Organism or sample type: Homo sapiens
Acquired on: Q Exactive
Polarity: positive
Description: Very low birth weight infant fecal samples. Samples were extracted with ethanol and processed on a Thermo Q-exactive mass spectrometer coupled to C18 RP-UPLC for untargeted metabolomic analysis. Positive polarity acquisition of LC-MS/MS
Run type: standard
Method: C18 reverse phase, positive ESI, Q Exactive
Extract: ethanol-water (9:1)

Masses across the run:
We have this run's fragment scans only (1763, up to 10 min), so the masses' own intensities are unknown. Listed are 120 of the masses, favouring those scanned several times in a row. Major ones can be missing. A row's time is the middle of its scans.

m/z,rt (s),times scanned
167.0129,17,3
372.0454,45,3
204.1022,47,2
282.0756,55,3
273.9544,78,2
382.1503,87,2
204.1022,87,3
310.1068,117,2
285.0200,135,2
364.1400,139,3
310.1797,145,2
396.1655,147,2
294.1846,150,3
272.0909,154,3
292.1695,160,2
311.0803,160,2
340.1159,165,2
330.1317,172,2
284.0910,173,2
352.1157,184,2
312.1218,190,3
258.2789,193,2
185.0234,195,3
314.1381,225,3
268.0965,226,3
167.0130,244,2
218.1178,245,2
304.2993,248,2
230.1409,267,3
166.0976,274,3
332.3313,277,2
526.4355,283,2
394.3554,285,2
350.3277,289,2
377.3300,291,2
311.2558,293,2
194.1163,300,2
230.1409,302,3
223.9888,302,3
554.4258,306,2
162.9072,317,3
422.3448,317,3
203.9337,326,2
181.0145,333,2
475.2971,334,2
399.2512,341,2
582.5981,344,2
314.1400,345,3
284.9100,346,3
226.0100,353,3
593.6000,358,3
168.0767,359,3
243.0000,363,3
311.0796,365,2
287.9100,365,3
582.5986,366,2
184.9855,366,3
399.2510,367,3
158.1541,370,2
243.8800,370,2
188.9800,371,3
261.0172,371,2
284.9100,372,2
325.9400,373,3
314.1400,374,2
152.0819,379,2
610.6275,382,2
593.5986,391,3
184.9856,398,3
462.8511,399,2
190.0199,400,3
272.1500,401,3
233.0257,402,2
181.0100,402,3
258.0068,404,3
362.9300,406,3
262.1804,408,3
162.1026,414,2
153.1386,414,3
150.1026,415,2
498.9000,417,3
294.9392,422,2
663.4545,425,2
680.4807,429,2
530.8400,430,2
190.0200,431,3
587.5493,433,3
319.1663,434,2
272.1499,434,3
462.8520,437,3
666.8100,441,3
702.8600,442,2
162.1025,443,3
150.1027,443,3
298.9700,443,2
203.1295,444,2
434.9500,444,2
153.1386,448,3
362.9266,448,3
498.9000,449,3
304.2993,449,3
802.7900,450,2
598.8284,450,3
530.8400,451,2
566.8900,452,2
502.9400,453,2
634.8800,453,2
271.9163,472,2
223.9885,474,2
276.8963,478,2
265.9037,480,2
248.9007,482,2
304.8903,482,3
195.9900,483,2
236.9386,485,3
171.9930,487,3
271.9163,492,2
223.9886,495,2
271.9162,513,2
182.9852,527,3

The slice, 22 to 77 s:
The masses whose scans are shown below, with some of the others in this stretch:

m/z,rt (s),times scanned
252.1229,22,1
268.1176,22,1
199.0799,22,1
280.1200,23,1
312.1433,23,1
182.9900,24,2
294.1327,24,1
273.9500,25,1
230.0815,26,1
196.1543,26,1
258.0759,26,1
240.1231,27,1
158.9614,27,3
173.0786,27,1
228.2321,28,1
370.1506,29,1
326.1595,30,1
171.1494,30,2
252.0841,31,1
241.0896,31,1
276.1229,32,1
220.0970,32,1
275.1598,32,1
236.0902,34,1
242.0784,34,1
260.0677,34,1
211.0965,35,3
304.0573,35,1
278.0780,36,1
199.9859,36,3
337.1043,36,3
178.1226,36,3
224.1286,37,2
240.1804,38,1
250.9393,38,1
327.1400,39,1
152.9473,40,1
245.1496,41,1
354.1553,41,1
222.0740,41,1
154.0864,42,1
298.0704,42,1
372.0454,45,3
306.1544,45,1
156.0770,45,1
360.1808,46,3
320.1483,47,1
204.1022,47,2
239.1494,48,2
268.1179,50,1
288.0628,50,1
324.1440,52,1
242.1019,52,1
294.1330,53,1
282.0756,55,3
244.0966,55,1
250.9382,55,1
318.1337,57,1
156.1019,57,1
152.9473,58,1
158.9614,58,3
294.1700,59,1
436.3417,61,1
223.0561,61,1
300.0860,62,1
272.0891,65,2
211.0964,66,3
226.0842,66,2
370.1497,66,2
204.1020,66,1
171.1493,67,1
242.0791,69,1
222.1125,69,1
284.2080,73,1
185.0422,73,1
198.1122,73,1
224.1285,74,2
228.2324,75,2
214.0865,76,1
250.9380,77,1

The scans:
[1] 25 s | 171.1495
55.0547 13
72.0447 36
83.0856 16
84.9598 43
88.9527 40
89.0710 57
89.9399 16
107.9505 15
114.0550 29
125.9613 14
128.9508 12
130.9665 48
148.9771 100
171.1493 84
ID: C9H19N2O+; most likely C9H18N2O as [M+H]+. No structure assigned. Some main peaks are unassigned, so the spectrum may be mixed.

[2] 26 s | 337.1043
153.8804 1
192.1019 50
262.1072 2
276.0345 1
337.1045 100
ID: Best ion formula, uncertain: C18H18NaO5+. This scan alone may not settle the call.

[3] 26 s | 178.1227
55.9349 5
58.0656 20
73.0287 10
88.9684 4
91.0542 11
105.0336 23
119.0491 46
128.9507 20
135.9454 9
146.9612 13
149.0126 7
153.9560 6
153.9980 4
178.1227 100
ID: C11H16NO+; most likely C11H16NO as [M]+. No structure assigned.
Candidates for C11H16NO [M]+, with the chance of each: trimethyl(phenacyl)azanium, C[N+](C)(C)CC(=O)c1ccccc1 51% | not listed 49%
Peaks: 178.1227: precursor | 119.0491: C8H7O+ (loss of C3H9N) | 105.0336: C7H5O+ (loss of C4H11N) | 91.0542: C7H7+ (loss of C4H9NO) | 58.0656: C3H8N+

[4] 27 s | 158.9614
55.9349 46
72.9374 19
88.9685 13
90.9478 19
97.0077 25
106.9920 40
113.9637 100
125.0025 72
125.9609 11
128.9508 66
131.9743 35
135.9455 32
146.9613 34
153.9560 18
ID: Reads as salt cluster ion.

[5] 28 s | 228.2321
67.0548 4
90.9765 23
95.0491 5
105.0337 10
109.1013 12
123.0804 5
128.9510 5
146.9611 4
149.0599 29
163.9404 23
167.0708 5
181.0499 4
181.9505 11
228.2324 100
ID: Best ion formula, uncertain: C14H30NO+. This scan alone may not settle the call.

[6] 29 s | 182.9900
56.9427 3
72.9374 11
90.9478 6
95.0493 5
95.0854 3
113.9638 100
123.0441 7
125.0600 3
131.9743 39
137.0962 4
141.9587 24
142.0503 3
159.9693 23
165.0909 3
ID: Reads as inorganic or metal-containing ion. This scan alone may not settle the call.

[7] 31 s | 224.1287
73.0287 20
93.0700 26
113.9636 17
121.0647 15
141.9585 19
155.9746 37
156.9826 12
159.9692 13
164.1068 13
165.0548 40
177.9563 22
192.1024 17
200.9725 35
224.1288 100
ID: The ion is C12H18NO3+. This scan alone may not settle the call.

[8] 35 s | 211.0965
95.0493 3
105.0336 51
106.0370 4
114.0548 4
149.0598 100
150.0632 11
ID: Tentatively 2-(2-Hydroxyethoxy)ethyl benzoate, O=C(OCCOCCO)c1ccccc1 or a related isomer (C11H14O4, [M+H]+).
Candidates for C11H14O4 [M+H]+, with the chance of each: 2-(2-Hydroxyethoxy)ethyl benzoate, O=C(OCCOCCO)c1ccccc1 44% | not listed 56%
Peaks: 149.0598: C9H9O2+ (loss of C2H6O2) | 105.0336: C7H5O+

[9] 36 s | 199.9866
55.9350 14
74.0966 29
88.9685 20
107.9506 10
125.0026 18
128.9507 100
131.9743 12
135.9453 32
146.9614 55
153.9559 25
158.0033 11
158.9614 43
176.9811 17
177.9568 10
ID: Reads as inorganic or metal-containing ion.

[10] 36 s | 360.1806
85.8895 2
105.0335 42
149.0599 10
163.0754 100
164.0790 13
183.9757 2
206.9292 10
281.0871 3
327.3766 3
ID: Tentatively Di(propylene glycol) dibenzoate, CC(COCC(C)OC(=O)c1ccccc1)OC(=O)c1ccccc1 (C20H22O5, [M+NH4]+).
Candidates for C20H22O5 [M+NH4]+, with the chance of each: Di(propylene glycol) dibenzoate, CC(COCC(C)OC(=O)c1ccccc1)OC(=O)c1ccccc1 62% | 2-(2-benzoyloxypropoxy)propyl benzoate, CC(COC(=O)c1ccccc1)OCC(C)OC(=O)c1ccccc1 14% | 2-(1-benzoyloxypropan-2-yloxy)propyl benzoate, CC(COC(=O)c1ccccc1)OC(C)COC(=O)c1ccccc1 6% | 3-(3-benzoyloxypropoxy)propyl benzoate, O=C(OCCCOCCCOC(=O)c1ccccc1)c1ccccc1 4% | not listed 14%
Peaks: 163.0754: C10H11O2+ | 149.0599: C9H9O2+ | 105.0335: C7H5O+

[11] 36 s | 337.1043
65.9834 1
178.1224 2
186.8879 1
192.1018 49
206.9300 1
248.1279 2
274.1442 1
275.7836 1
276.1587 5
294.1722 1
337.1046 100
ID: Best ion formula, uncertain: C18H18NaO5+. This scan alone may not settle the call.

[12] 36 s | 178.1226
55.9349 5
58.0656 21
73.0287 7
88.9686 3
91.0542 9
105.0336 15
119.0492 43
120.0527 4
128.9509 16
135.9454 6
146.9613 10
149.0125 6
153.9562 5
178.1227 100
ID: C11H16NO+; most likely C11H16NO as [M]+. No structure assigned.
Candidates for C11H16NO [M]+, with the chance of each: trimethyl(phenacyl)azanium, C[N+](C)(C)CC(=O)c1ccccc1 52% | not listed 48%
Peaks: 178.1227: precursor | 119.0492: C8H7O+ (loss of C3H9N) | 105.0336: C7H5O+ (loss of C4H11N) | 91.0542: C7H7+ (loss of C4H9NO) | 58.0656: C3H8N+

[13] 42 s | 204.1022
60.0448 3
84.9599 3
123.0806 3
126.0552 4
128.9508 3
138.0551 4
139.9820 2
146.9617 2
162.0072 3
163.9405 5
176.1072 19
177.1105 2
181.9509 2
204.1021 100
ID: C12H14NO2+; most likely C12H13NO2 as [M+H]+. No structure assigned. This scan alone may not settle the call.
Peaks: 204.1021: precursor | 176.1072: C11H14NO+ (loss of CO) | 138.0551: C7H8NO2+ (loss of C5H6) | 126.0552: C6H8NO2+ (loss of C6H6) | 123.0806: C8H11O+ (loss of C4H3NO) | 60.0448: C2H6NO+

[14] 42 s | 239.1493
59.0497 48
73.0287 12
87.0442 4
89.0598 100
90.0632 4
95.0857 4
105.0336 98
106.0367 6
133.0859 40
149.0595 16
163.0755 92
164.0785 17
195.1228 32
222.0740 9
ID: Tentatively pentaethylene glycol, OCCOCCOCCOCCOCCO or a related isomer (C10H22O6, [M+H]+). Likely class: Organooxygen compounds.
Candidates for C10H22O6 [M+H]+, with the chance of each: pentaethylene glycol, OCCOCCOCCOCCOCCO 27% | not listed 73%
Peaks: 195.1228: C8H19O5+ (loss of C2H4O) | 133.0859: C6H13O3+ | 105.0336: C7H5O+ | 89.0598: C4H9O2+ | 73.0287: C3H5O2+ | 59.0497: C3H7O+

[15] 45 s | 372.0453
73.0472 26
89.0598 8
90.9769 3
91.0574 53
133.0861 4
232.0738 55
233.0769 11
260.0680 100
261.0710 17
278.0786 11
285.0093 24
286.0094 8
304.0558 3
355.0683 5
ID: By mass alone: 89.0598 C4H9O2+. Ranked ion formulas (unconfirmed): C10H19N3O6PS2+, score 0.10.

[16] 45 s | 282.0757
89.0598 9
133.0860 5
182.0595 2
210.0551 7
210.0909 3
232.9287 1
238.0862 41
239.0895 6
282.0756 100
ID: Best ion formula, uncertain: C16H12NO4+.
Peaks: 282.0756: precursor | 238.0862: C15H12NO2+ (loss of CO2) | 210.0909: C14H12NO+ (loss of C2O3) | 210.0551: C13H8NO2+ (loss of C3H4O2) | 182.0595: C12H8NO+

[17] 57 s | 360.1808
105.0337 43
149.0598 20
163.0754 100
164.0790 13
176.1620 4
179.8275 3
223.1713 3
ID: Tentatively Di(propylene glycol) dibenzoate, CC(COCC(C)OC(=O)c1ccccc1)OC(=O)c1ccccc1 (C20H22O5, [M+NH4]+). Likely class: Benzene and substituted derivatives.
Candidates for C20H22O5 [M+NH4]+, with the chance of each: Di(propylene glycol) dibenzoate, CC(COCC(C)OC(=O)c1ccccc1)OC(=O)c1ccccc1 62% | 2-(2-benzoyloxypropoxy)propyl benzoate, CC(COC(=O)c1ccccc1)OCC(C)OC(=O)c1ccccc1 14% | 2-(1-benzoyloxypropan-2-yloxy)propyl benzoate, CC(COC(=O)c1ccccc1)OC(C)COC(=O)c1ccccc1 6% | 3-(3-benzoyloxypropoxy)propyl benzoate, O=C(OCCCOCCCOC(=O)c1ccccc1)c1ccccc1 4% | not listed 14%
Peaks: 163.0754: C10H11O2+ | 149.0598: C9H9O2+ | 105.0337: C7H5O+

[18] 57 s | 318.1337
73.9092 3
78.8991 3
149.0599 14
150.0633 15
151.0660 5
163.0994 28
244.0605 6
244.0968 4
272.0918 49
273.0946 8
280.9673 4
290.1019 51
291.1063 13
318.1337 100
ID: C17H20NO5+; most likely C17H19NO5 as [M+H]+. No structure assigned. This scan alone may not settle the call.
Peaks: 318.1337: precursor | 290.1019: C15H16NO5+ (loss of C2H4) | 272.0918: C15H14NO4+ (loss of C2H6O) | 244.0968: C14H14NO3+ (loss of C3H6O2) | 244.0605: C13H10NO4+ (loss of C4H10O) | 149.0599: C9H9O2+

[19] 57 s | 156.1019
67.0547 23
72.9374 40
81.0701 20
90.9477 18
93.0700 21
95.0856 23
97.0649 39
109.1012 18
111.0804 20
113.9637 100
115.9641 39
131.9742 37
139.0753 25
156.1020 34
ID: The ion is C8H14NO2+.

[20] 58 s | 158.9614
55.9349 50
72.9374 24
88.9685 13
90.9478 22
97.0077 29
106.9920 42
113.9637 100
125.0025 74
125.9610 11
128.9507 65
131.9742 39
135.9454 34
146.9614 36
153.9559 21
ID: Reads as salt cluster ion.

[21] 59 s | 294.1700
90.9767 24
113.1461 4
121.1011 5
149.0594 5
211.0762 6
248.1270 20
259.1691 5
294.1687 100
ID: Best ion formula, uncertain: C16H24NO4+. This scan alone may not settle the call.

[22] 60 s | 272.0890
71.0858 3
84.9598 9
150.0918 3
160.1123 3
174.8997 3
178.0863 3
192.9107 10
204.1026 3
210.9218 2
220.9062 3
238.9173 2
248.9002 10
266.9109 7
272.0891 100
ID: Reads as inorganic or metal-containing ion.

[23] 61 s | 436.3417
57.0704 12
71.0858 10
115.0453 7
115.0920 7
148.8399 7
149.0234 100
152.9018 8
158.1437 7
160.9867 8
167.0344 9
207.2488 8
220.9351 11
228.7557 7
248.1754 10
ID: C26H46NO4+; most likely C26H42O4 as [M+NH4]+. No structure assigned. Likely class: Benzene and substituted derivatives. This scan alone may not settle the call.
Candidates for C26H42O4 [M+NH4]+, with the chance of each: Dinonyl phthalate, CCCCCCCCCOC(=O)c1ccccc1C(=O)OCCCCCCCCC 10% | Octyl decyl phthalate, CCCCCCCCCCOC(=O)c1ccccc1C(=O)OCCCCCCCC 5% | 1-O-heptyl 2-O-undecyl benzene-1,2-dicarboxylate, CCCCCCCCCCCOC(=O)c1ccccc1C(=O)OCCCCCCC 3% | bis(2-ethylheptyl) benzene-1,2-dicarboxylate, CCCCCC(CC)COC(=O)c1ccccc1C(=O)OCC(CC)CCCCC 3% | not listed 79%
Peaks: 167.0344: C8H7O4+ | 149.0234: C8H5O3+ | 71.0858: C5H11+ | 57.0704: C4H9+

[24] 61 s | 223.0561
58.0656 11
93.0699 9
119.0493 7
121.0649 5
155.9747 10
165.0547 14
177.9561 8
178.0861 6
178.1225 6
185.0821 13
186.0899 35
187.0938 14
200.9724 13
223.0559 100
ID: By mass alone: 93.0699 C7H9+.

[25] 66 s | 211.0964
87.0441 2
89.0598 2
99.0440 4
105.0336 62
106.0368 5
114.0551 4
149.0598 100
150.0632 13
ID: Tentatively 2-(2-Hydroxyethoxy)ethyl benzoate, O=C(OCCOCCO)c1ccccc1 or a related isomer (C11H14O4, [M+H]+). Likely class: Benzene and substituted derivatives.
Candidates for C11H14O4 [M+H]+, with the chance of each: 2-(2-Hydroxyethoxy)ethyl benzoate, O=C(OCCOCCO)c1ccccc1 44% | not listed 56%
Peaks: 149.0598: C9H9O2+ (loss of C2H6O2) | 105.0336: C7H5O+

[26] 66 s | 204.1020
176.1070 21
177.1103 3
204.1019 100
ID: Best ion formula, uncertain: C12H14NO2+.
Peaks: 204.1019: precursor | 176.1070: C11H14NO+ (loss of CO)

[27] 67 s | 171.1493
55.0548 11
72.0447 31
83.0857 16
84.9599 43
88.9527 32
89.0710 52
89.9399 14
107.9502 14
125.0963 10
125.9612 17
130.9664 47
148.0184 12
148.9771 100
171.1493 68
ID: Best ion formula, uncertain: C9H19N2O+. Some main peaks are unassigned, so the spectrum may be mixed.

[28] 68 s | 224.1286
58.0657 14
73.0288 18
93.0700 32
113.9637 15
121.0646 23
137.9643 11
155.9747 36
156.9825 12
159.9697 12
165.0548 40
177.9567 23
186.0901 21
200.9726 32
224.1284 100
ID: The ion is C12H18NO3+. This scan alone may not settle the call.

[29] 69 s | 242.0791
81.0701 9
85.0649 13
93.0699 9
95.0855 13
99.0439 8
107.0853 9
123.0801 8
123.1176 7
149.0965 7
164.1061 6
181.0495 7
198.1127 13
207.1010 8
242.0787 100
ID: Best ion formula, uncertain: C9H17KNO4+. This ion alone may not settle the call.
Peaks: 242.0787: precursor | 123.1176: C9H15+ | 123.0801: C8H11O+ | 107.0853: C8H11+ | 99.0439: C5H7O2+ | 95.0855: C7H11+ | 93.0699: C7H9+ | 85.0649: C5H9O+ | 81.0701: C6H9+

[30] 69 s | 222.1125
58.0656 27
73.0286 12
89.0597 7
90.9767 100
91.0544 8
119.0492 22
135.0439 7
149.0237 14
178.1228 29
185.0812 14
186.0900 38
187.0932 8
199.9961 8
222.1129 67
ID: Best ion formula, uncertain: C12H16NO3+.
Peaks: 222.1129: precursor | 186.0900: C12H12NO+ (loss of 2 H2O) | 178.1228: C11H16NO+ (loss of CO2) | 149.0237: C8H5O3+ (loss of C4H11N) | 135.0439: C8H7O2+ (loss of C4H9NO) | 119.0492: C8H7O+ | 91.0544: C7H7+ | 73.0286: C3H5O2+ | 58.0656: C3H8N+

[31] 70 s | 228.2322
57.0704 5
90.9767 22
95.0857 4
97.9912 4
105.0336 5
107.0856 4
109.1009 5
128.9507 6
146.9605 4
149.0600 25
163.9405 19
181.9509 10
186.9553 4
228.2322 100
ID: Best ion formula, uncertain: C14H30NO+. This scan alone may not settle the call.

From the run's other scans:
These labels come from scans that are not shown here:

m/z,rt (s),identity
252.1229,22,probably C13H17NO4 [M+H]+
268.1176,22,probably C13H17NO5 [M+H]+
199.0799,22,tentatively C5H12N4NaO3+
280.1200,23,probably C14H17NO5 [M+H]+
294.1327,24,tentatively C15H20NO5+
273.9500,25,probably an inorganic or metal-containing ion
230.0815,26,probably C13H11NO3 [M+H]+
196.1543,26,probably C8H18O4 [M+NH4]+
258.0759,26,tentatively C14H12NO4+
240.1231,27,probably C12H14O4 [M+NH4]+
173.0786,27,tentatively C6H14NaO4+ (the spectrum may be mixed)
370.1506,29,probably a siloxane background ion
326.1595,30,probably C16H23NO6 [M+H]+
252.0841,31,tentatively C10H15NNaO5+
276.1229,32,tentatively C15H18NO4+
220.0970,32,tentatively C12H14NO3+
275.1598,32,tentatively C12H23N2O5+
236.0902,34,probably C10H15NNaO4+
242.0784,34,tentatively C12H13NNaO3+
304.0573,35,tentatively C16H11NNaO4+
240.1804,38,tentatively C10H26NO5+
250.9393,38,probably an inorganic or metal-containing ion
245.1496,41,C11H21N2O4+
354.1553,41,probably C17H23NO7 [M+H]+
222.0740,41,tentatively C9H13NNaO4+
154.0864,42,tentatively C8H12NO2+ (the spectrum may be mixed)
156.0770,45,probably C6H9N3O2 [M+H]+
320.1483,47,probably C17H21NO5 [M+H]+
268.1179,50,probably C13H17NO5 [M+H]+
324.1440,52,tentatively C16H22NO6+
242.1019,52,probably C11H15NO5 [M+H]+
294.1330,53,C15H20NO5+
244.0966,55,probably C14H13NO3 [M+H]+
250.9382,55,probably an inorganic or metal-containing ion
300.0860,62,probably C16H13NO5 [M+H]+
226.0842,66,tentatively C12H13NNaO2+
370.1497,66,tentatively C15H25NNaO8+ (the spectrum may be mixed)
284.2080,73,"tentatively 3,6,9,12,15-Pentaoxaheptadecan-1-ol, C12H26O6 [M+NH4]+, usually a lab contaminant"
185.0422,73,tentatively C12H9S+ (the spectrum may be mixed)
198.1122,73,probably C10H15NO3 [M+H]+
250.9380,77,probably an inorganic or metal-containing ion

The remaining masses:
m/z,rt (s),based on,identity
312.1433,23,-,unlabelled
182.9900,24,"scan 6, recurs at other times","probably an inorganic or metal-containing ion (perhaps background, or a peak's tail)"
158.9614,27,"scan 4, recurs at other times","probably a salt cluster ion (perhaps background, or a peak's tail)"
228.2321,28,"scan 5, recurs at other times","tentatively C14H30NO+ (perhaps background, or a peak's tail)"
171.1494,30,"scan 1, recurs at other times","probably C9H18N2O [M+H]+ (the spectrum may be mixed) (perhaps background, or a peak's tail)"
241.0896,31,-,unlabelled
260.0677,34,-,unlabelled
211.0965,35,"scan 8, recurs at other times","tentatively 2-(2-Hydroxyethoxy)ethyl benzoate or an isomer, C11H14O4 [M+H]+, usually a lab contaminant (perhaps background, or a peak's tail)"
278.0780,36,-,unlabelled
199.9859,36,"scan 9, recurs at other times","probably an inorganic or metal-containing ion (perhaps background, or a peak's tail)"
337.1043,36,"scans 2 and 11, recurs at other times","tentatively C18H18NaO5+ (perhaps background, or a peak's tail)"
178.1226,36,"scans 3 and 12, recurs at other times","probably C11H16NO [M]+ (perhaps background, or a peak's tail)"
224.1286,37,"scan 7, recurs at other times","probably C12H18NO3+ (perhaps background, or a peak's tail)"
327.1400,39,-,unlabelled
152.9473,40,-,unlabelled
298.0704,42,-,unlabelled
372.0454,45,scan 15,unlabelled
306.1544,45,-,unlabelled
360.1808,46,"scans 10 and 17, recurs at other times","tentatively Di(propylene glycol) dibenzoate, C20H22O5 [M+NH4]+, usually a lab contaminant (perhaps background, or a peak's tail)"
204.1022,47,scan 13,probably C12H13NO2 [M+H]+
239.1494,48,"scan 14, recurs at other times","tentatively pentaethylene glycol or an isomer, C10H22O6 [M+H]+, usually a lab contaminant (perhaps background, or a peak's tail)"
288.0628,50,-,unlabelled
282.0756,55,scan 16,tentatively C16H12NO4+
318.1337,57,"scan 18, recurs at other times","probably C17H19NO5 [M+H]+ (perhaps background, or a peak's tail)"
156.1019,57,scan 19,probably C8H14NO2+
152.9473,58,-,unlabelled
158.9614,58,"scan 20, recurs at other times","probably a salt cluster ion (perhaps background, or a peak's tail)"
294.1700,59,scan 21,tentatively C16H24NO4+
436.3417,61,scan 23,probably C26H42O4 [M+NH4]+
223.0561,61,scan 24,unlabelled
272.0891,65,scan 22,probably an inorganic or metal-containing ion
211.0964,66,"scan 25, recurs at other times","tentatively 2-(2-Hydroxyethoxy)ethyl benzoate or an isomer, C11H14O4 [M+H]+, usually a lab contaminant (perhaps background, or a peak's tail)"
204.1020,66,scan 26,tentatively C12H14NO2+
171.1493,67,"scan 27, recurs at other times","tentatively C9H19N2O+ (the spectrum may be mixed) (perhaps background, or a peak's tail)"
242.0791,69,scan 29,tentatively C9H17KNO4+
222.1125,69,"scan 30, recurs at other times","tentatively C12H16NO3+ (perhaps background, or a peak's tail)"
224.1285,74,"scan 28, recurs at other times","probably C12H18NO3+ (perhaps background, or a peak's tail)"
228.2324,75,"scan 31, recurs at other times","tentatively C14H30NO+ (perhaps background, or a peak's tail)"
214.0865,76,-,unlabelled